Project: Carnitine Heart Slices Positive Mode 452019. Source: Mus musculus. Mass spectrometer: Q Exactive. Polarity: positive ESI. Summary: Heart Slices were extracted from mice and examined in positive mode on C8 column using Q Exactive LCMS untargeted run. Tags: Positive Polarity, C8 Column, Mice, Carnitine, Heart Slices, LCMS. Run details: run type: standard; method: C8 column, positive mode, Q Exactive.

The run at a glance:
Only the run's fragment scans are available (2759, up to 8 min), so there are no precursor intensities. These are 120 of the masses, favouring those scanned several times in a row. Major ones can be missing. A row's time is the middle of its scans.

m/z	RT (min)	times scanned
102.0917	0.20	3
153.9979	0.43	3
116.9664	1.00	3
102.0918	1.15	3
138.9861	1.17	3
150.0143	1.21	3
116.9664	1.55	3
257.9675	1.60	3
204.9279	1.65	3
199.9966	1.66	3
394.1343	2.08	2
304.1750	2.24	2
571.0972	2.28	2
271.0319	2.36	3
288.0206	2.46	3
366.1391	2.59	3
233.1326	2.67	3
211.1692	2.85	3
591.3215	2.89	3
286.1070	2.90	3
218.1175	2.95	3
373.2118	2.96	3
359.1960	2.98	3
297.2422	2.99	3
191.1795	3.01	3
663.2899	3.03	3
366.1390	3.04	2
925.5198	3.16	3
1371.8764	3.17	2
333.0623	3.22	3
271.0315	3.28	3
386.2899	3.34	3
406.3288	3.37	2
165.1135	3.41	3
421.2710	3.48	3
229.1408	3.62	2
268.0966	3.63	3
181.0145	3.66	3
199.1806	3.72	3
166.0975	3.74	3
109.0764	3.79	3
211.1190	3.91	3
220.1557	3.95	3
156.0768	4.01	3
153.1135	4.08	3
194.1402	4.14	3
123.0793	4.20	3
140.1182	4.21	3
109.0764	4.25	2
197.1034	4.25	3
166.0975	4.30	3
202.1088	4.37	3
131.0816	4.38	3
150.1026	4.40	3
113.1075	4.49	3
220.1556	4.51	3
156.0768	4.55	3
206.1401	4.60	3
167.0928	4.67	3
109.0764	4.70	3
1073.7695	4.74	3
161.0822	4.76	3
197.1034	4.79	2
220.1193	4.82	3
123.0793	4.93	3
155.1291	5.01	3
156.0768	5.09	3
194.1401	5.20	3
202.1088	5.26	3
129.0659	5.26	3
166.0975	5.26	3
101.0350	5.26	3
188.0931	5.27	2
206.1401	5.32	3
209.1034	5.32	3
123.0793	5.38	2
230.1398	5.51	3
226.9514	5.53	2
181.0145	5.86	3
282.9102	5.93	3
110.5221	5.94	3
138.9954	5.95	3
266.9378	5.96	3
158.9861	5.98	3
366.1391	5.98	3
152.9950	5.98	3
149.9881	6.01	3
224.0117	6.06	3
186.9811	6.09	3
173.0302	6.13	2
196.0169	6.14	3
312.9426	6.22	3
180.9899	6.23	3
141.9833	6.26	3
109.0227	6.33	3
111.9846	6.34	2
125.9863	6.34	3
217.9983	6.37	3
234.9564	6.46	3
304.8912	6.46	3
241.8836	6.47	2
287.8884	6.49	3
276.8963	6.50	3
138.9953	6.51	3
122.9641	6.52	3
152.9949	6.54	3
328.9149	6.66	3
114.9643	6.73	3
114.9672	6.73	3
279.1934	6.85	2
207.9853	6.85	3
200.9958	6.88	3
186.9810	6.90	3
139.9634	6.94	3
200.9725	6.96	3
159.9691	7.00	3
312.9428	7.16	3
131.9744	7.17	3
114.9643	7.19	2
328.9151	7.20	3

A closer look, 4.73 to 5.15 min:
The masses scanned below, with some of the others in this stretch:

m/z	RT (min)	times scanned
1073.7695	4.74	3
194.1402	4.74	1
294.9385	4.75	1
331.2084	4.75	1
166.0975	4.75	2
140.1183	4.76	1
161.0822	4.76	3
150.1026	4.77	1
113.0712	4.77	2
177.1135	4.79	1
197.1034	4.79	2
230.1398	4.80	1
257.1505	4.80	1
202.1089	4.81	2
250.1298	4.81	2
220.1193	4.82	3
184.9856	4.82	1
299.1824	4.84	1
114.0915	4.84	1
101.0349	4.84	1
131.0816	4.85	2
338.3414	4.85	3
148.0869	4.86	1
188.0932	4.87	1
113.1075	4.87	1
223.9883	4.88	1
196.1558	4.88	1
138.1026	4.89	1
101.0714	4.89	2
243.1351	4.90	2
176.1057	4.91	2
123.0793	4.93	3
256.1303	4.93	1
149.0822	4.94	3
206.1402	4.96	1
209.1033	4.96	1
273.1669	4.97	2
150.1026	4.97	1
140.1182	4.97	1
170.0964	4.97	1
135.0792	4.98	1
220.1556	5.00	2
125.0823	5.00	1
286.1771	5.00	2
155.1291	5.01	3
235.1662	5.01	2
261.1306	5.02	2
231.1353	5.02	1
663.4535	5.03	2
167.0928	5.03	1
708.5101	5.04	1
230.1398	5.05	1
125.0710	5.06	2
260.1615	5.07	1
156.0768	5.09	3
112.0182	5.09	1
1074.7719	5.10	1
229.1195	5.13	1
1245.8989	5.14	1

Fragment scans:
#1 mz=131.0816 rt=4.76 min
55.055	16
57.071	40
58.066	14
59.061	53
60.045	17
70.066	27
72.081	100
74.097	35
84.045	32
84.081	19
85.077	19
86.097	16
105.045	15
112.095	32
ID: Ion C5H11N2O2+, likely [M+H]+ of C5H10N2O2; structure open. Estimated probability 0.81.
Peak formulas, by exact mass: 85.077: C4H9N2+ | 84.045: C4H6NO+ | 72.081: C4H10N+ | 70.066: C4H8N+ | 60.045: C2H6NO+ | 59.061: C2H7N2+ | 58.066: C3H8N+ | 57.071: C4H9+ | 55.055: C4H7+

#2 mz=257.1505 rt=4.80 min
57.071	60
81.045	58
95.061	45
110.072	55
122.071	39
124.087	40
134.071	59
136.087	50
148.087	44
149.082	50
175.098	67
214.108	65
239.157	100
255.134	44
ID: Best ion formula, uncertain: C13H17N6+. This ion alone may not settle the call. Estimated probability 0.75.
Peak formulas, by exact mass: 214.108: C11H12N5+ | 175.098: C9H11N4+ | 149.082: C7H9N4+ | 148.087: C8H10N3+ | 136.087: C7H10N3+ | 134.071: C7H8N3+ | 124.087: C6H10N3+ | 122.071: C6H8N3+ | 110.072: C5H8N3+ | 95.061: C5H7N2+ | 81.045: C4H5N2+ | 57.071: C4H9+

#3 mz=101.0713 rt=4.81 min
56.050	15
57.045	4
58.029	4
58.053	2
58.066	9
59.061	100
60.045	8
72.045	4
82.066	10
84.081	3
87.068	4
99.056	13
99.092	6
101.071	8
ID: Ion C4H9N2O+, likely [M+H]+ of C4H8N2O; structure open. Estimated probability 0.82.
Peak formulas, by exact mass: 101.071: precursor | 60.045: C2H6NO+ | 59.061: C2H7N2+ | 58.066: C3H8N+ | 58.029: C2H4NO+ | 56.050: C3H6N+

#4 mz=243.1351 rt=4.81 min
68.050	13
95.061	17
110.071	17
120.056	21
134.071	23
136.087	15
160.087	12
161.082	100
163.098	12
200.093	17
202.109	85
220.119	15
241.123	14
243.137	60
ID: The ion is C12H15N6+. This ion alone may not settle the call. Estimated probability 0.97.
Peak formulas, by exact mass: 243.137: precursor | 202.109: C10H12N5+ | 200.093: C10H10N5+ | 163.098: C8H11N4+ | 161.082: C8H9N4+ | 160.087: C9H10N3+ | 136.087: C7H10N3+ | 134.071: C7H8N3+ | 120.056: C6H6N3+ | 110.071: C5H8N3+ | 95.061: C5H7N2+ | 68.050: C4H6N+

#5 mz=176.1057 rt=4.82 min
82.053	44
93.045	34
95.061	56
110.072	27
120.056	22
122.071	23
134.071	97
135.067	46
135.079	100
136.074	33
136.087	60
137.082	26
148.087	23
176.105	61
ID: Fragments with one fitting formula: 148.087 C8H10N3+, 137.082 C6H9N4+, 136.087 C7H10N3+, 135.067 C6H7N4+, 134.071 C7H8N3+, 122.071 C6H8N3+, 120.056 C6H6N3+, 110.072 C5H8N3+. Possible markers: 110.072 (histidine immonium).

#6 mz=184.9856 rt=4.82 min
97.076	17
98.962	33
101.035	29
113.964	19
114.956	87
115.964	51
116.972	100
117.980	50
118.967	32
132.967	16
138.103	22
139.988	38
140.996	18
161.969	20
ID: Likely inorganic or metal-containing ion. Estimated probability 0.80.

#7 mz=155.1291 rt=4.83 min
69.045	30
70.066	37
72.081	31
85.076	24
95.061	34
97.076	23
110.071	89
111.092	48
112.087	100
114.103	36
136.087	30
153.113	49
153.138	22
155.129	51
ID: The ion is C7H15N4+. Estimated probability 0.99.
Peak formulas, by exact mass: 155.129: precursor | 114.103: C5H12N3+ | 112.087: C5H10N3+ | 111.092: C6H11N2+ | 110.071: C5H8N3+ | 97.076: C5H9N2+ | 95.061: C5H7N2+ | 85.076: C4H9N2+ | 72.081: C4H10N+ | 70.066: C4H8N+ | 69.045: C3H5N2+

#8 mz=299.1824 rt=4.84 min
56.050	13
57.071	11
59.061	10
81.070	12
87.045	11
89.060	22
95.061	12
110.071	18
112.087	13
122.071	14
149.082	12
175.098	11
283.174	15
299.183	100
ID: Best ion formula, uncertain: C14H28NaO5+. This scan alone may not settle the call.

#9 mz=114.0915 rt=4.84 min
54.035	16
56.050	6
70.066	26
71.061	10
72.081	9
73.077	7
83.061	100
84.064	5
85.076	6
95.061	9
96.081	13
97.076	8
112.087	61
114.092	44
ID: Ion C6H12NO+, likely [M+H]+ of C6H11NO; structure open. Much of the strong signal is not assigned to this ion.

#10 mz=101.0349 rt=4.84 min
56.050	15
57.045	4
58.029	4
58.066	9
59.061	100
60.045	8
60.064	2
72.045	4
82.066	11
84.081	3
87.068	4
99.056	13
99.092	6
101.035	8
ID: Ion C3H5N2O2+, likely [M+H]+ of C3H4N2O2; structure open. Much of the strong signal is not assigned to this ion.

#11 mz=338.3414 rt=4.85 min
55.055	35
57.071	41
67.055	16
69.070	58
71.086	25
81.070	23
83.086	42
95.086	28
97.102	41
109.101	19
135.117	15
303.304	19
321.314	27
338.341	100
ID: Tentatively the lipid FA 22:1 amide (C22H43NO, [M+H]+). Estimated probability 0.58.
Peak formulas, by exact mass: 338.341: precursor | 321.314: C22H41O+ | 303.304: C22H39+ | 135.117: C10H15+ | 109.101: C8H13+ | 97.102: C7H13+ | 95.086: C7H11+ | 83.086: C6H11+ | 81.070: C6H9+ | 71.086: C5H11+ | 69.070: C5H9+ | 67.055: C5H7+ | 57.071: C4H9+ | 55.055: C4H7+

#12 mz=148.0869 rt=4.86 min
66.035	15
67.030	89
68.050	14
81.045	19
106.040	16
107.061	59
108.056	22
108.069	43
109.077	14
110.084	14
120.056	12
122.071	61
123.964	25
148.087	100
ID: Best ion formula, uncertain: C8H10N3+. Estimated probability 0.61.
Peak formulas, by exact mass: 148.087: precursor | 122.071: C6H8N3+ | 120.056: C6H6N3+ | 109.077: C6H9N2+ | 108.069: C6H8N2+• | 108.056: C5H6N3+ | 107.061: C6H7N2+ | 106.040: C5H4N3+ | 81.045: C4H5N2+ | 68.050: C4H6N+ | 67.030: C3H3N2+ | 66.035: C4H4N+

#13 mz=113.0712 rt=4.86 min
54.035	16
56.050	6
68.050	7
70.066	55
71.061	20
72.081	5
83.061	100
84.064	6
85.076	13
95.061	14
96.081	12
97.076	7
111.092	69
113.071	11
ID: Ion C5H9N2O+, likely [M+H]+ of C5H8N2O; structure open. Estimated probability 0.74.
Possible structures for C5H8N2O [M+H]+ (probability): 2H-pyrimidin-1-ylmethanol, OCN1C=CC=NC1, p=0.05 | 3-(2-oxoethylamino)propanenitrile, N#CCCNCC=O, p=0.05 | not listed, p=0.90
Peak formulas, by exact mass: 113.071: precursor | 95.061: C5H7N2+ | 85.076: C4H9N2+ | 83.061: C4H7N2+ | 71.061: C3H7N2+ | 70.066: C4H8N+ | 68.050: C4H6N+ | 56.050: C3H6N+ | 54.035: C3H4N+

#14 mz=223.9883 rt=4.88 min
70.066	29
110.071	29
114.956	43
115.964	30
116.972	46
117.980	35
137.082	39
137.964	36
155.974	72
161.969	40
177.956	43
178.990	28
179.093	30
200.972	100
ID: Likely inorganic or metal-containing ion. This scan alone may not settle the call. Estimated probability 0.78.

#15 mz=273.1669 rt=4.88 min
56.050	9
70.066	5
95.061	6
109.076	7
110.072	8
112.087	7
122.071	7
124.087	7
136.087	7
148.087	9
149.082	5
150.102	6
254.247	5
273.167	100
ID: Fragments with one fitting formula: 150.102 C8H12N3+, 149.082 C7H9N4+, 148.087 C8H10N3+, 136.087 C7H10N3+, 124.087 C6H10N3+, 122.071 C6H8N3+, 112.087 C5H10N3+, 110.072 C5H8N3+. Possible markers: 110.072 (histidine immonium).

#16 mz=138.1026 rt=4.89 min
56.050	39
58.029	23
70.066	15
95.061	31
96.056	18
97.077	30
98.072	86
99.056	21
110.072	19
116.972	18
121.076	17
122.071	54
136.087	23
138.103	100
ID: The ion is C7H12N3+. Estimated probability 0.96.
Peak formulas, by exact mass: 138.103: precursor | 122.071: C6H8N3+ | 121.076: C7H9N2+ | 110.072: C5H8N3+ | 98.072: C4H8N3+ | 97.077: C5H9N2+ | 96.056: C4H6N3+ | 95.061: C5H7N2+ | 70.066: C4H8N+ | 56.050: C3H6N+

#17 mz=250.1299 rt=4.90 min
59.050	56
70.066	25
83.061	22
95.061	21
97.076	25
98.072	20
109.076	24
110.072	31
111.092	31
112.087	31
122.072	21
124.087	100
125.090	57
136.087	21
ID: Best ion formula, uncertain: C11H16N5O2+. Estimated probability 0.52.
Possible structures for C11H15N5O2 [M+H]+ (probability): O=C(O)C(Cc1cnc[nH]1)NCCc1cnc[nH]1 (in silico), p=0.15 | not listed, p=0.85
Peak formulas, by exact mass: 136.087: C7H10N3+ | 124.087: C6H10N3+ | 122.072: C6H8N3+ | 112.087: C5H10N3+ | 111.092: C6H11N2+ | 110.072: C5H8N3+ | 109.076: C6H9N2+ | 98.072: C4H8N3+ | 97.076: C5H9N2+ | 95.061: C5H7N2+ | 83.061: C4H7N2+ | 70.066: C4H8N+ | 59.050: C3H7O+

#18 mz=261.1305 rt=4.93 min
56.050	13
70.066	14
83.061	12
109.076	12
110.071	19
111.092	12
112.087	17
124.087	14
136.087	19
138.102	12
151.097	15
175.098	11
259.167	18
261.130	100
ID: Fragments with one fitting formula: 138.102 C7H12N3+, 136.087 C7H10N3+, 124.087 C6H10N3+, 111.092 C6H11N2+, 110.071 C5H8N3+, 109.076 C6H9N2+. Possible markers: 110.071 (histidine immonium).

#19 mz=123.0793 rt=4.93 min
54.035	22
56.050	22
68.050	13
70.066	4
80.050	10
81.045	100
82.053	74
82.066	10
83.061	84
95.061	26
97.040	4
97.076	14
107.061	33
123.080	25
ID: Fragments with one fitting formula: 107.061 C6H7N2+, 95.061 C5H7N2+, 83.061 C4H7N2+, 81.045 C4H5N2+.

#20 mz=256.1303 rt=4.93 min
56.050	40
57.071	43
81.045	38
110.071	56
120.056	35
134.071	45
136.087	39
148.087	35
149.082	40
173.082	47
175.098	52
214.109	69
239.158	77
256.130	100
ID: Neutral losses: C6H10O4 to 110.071. Fragments with one fitting formula: 173.082 C9H9N4+, 149.082 C7H9N4+, 148.087 C8H10N3+, 136.087 C7H10N3+, 120.056 C6H6N3+, 110.071 C5H8N3+. Possible markers: 110.071 (histidine immonium).

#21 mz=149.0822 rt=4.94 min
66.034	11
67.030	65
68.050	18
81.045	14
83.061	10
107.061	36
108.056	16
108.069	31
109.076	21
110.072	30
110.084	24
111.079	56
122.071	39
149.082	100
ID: Ion C7H9N4+, likely [M+H]+ of C7H8N4; structure open. Estimated probability 0.75.
Peak formulas, by exact mass: 122.071: C6H8N3+ | 110.072: C5H8N3+ | 109.076: C6H9N2+ | 108.069: C6H8N2+• | 108.056: C5H6N3+ | 107.061: C6H7N2+ | 83.061: C4H7N2+ | 81.045: C4H5N2+ | 68.050: C4H6N+ | 67.030: C3H3N2+ | 66.034: C4H4N+

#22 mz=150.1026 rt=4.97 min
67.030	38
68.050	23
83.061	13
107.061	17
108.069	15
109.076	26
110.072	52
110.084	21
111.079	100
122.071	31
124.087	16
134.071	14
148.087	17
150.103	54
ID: Ion C8H12N3+, likely [M+H]+ of C8H11N3; structure open. Estimated probability 0.88.
Peak formulas, by exact mass: 150.103: precursor | 134.071: C7H8N3+ | 124.087: C6H10N3+ | 122.071: C6H8N3+ | 110.072: C5H8N3+ | 109.076: C6H9N2+ | 108.069: C6H8N2+• | 107.061: C6H7N2+ | 83.061: C4H7N2+ | 68.050: C4H6N+ | 67.030: C3H3N2+

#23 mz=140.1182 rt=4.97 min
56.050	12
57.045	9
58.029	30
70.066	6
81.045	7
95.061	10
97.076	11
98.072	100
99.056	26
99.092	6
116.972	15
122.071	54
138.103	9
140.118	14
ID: Ion C7H14N3+, likely [M+H]+ of C7H13N3; structure open. Estimated probability 0.86.
Peak formulas, by exact mass: 140.118: precursor | 99.092: C5H11N2+ | 98.072: C4H8N3+ | 97.076: C5H9N2+ | 95.061: C5H7N2+ | 81.045: C4H5N2+ | 70.066: C4H8N+ | 57.045: C2H5N2+ | 56.050: C3H6N+

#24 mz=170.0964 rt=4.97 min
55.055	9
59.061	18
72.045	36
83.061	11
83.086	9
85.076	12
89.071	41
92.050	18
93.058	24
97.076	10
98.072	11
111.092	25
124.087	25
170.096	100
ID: Best ion formula, uncertain: C12H12N+.

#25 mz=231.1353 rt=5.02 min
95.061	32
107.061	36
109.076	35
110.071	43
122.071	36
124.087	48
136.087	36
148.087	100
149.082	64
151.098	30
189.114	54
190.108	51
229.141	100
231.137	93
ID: Best ion formula, uncertain: C11H15N6+. This ion alone may not settle the call. Estimated probability 0.89.
Peak formulas, by exact mass: 231.137: precursor | 190.108: C9H12N5+ | 189.114: C10H13N4+ | 151.098: C7H11N4+ | 149.082: C7H9N4+ | 148.087: C8H10N3+ | 136.087: C7H10N3+ | 124.087: C6H10N3+ | 122.071: C6H8N3+ | 110.071: C5H8N3+ | 109.076: C6H9N2+ | 107.061: C6H7N2+ | 95.061: C5H7N2+

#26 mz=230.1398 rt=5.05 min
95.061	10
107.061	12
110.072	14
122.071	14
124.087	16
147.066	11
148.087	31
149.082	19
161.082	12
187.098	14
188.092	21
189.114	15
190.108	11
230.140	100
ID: Best ion formula, uncertain: C12H16N5+. Estimated probability 0.60.
Peak formulas, by exact mass: 230.140: precursor | 190.108: C9H12N5+ | 189.114: C10H13N4+ | 188.092: C9H10N5+ | 187.098: C10H11N4+ | 161.082: C8H9N4+ | 149.082: C7H9N4+ | 148.087: C8H10N3+ | 147.066: C7H7N4+ | 124.087: C6H10N3+ | 122.071: C6H8N3+ | 110.072: C5H8N3+ | 107.061: C6H7N2+ | 95.061: C5H7N2+

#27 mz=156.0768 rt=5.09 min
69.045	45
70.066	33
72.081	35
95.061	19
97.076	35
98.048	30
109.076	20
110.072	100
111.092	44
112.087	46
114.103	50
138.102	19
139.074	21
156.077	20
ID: Tentatively histidine, NC(Cc1c[nH]cn1)C(=O)O (C6H9N3O2, [M+H]+). Estimated probability 0.61.
Possible structures for C6H9N3O2 [M+H]+ (probability): histidine, NC(Cc1c[nH]cn1)C(=O)O, p=0.61 | not listed, p=0.39
Peak formulas, by exact mass: 156.077: precursor | 139.074: C6H9N3O+• | 112.087: C5H10N3+ | 110.072: C5H8N3+ | 97.076: C5H9N2+ | 95.061: C5H7N2+ | 72.081: C4H10N+ | 70.066: C4H8N+ | 69.045: C3H5N2+

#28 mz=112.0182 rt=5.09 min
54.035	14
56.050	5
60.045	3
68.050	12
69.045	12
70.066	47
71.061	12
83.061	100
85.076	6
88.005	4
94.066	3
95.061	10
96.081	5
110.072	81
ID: Unknown.

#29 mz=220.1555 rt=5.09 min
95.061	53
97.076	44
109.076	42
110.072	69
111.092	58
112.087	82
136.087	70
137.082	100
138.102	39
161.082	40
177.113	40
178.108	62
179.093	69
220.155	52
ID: Best ion formula, uncertain: C11H18N5+. Estimated probability 0.52.
Peak formulas, by exact mass: 220.155: precursor | 178.108: C8H12N5+ | 161.082: C8H9N4+ | 138.102: C7H12N3+ | 137.082: C6H9N4+ | 136.087: C7H10N3+ | 112.087: C5H10N3+ | 111.092: C6H11N2+ | 110.072: C5H8N3+ | 109.076: C6H9N2+ | 97.076: C5H9N2+ | 95.061: C5H7N2+

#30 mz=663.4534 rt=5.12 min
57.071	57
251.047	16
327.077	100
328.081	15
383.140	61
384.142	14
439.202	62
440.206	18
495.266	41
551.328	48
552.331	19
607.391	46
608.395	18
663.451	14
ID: Tentative: Tris(2,4-di-tert-butylphenyl)phosphate (C42H63O4P, [M+H]+), CC(C)(C)c1ccc(OP(=O)(Oc2ccc(C(C)(C)C)cc2C(C)(C)C)Oc2ccc(C(C)(C)C)cc2C(C)(C)C)c(C(C)(C)C)c1, or a close isomer.
Peak formulas, by exact mass: 663.451: precursor | 607.391: C38H56O4P+ | 551.328: C34H48O4P+ | 495.266: C30H40O4P+ | 439.202: C26H32O4P+ | 383.140: C22H24O4P+ | 327.077: C18H16O4P+

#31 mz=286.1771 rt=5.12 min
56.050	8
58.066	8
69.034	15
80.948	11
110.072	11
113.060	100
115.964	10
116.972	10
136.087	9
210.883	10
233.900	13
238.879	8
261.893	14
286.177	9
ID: Ion C13H24N3O4+, likely [M+H]+ of C13H23N3O4; structure open. Estimated probability 0.73.
Peak formulas, by exact mass: 286.177: precursor | 136.087: C7H10N3+ | 113.060: C6H9O2+ | 110.072: C5H8N3+ | 69.034: C4H5O+ | 58.066: C3H8N+ | 56.050: C3H6N+

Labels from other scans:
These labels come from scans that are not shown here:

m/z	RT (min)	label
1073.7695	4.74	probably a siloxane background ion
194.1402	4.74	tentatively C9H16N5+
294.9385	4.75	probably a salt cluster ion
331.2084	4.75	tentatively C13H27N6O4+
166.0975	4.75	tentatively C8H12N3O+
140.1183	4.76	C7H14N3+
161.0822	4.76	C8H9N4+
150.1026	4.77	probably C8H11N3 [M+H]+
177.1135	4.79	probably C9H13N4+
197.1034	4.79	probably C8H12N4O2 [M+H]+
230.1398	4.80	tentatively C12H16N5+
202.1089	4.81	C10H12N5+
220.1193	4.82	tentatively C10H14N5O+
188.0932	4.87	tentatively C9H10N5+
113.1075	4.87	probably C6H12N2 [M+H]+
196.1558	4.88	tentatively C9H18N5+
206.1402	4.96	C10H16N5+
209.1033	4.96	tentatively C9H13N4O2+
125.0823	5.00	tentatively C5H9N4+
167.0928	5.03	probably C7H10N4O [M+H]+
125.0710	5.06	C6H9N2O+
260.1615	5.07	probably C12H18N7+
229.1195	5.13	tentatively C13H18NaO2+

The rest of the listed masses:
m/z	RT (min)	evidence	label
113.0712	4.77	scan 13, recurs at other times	probably C5H8N2O [M+H]+ (perhaps background, or a peak's tail)
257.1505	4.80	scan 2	tentatively C13H17N6+
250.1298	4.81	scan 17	tentatively C11H16N5O2+
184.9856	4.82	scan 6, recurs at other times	probably an inorganic or metal-containing ion (perhaps background, or a peak's tail)
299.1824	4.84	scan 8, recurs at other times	tentatively C14H28NaO5+ (perhaps background, or a peak's tail)
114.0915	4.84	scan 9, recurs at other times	probably C6H11NO [M+H]+ (the spectrum may be mixed) (perhaps background, or a peak's tail)
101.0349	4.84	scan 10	probably C3H4N2O2 [M+H]+ (the spectrum may be mixed)
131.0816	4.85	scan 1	probably C5H10N2O2 [M+H]+
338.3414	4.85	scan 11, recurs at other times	tentatively FA 22:1 amide, C22H43NO [M+H]+, usually a lab contaminant (perhaps background, or a peak's tail)
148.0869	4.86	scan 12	tentatively C8H10N3+
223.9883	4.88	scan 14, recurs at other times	probably an inorganic or metal-containing ion (perhaps background, or a peak's tail)
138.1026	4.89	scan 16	C7H12N3+
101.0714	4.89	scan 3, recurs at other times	probably C4H8N2O [M+H]+ (perhaps background, or a peak's tail)
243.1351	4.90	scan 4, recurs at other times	probably C12H15N6+ (perhaps background, or a peak's tail)
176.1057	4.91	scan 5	unassigned
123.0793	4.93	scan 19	unassigned
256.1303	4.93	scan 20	unassigned
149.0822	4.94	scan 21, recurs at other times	probably C7H8N4 [M+H]+ (perhaps background, or a peak's tail)
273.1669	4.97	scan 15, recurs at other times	unassigned (perhaps background, or a peak's tail)
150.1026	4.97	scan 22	probably C8H11N3 [M+H]+
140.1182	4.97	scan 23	probably C7H13N3 [M+H]+
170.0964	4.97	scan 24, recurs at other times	tentatively C12H12N+ (perhaps background, or a peak's tail)
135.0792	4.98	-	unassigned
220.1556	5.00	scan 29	tentatively C11H18N5+
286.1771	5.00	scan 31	probably C13H23N3O4 [M+H]+
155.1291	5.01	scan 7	C7H15N4+
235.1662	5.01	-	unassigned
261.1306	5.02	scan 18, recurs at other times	unassigned (perhaps background, or a peak's tail)
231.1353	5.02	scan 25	tentatively C11H15N6+
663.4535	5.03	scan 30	tentatively Tris(2,4-di-tert-butylphenyl)phosphate or an isomer, C42H63O4P [M+H]+, usually a lab contaminant
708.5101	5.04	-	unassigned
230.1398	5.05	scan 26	tentatively C12H16N5+
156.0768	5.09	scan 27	tentatively histidine, C6H9N3O2 [M+H]+
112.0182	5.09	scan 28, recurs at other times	unassigned (perhaps background, or a peak's tail)
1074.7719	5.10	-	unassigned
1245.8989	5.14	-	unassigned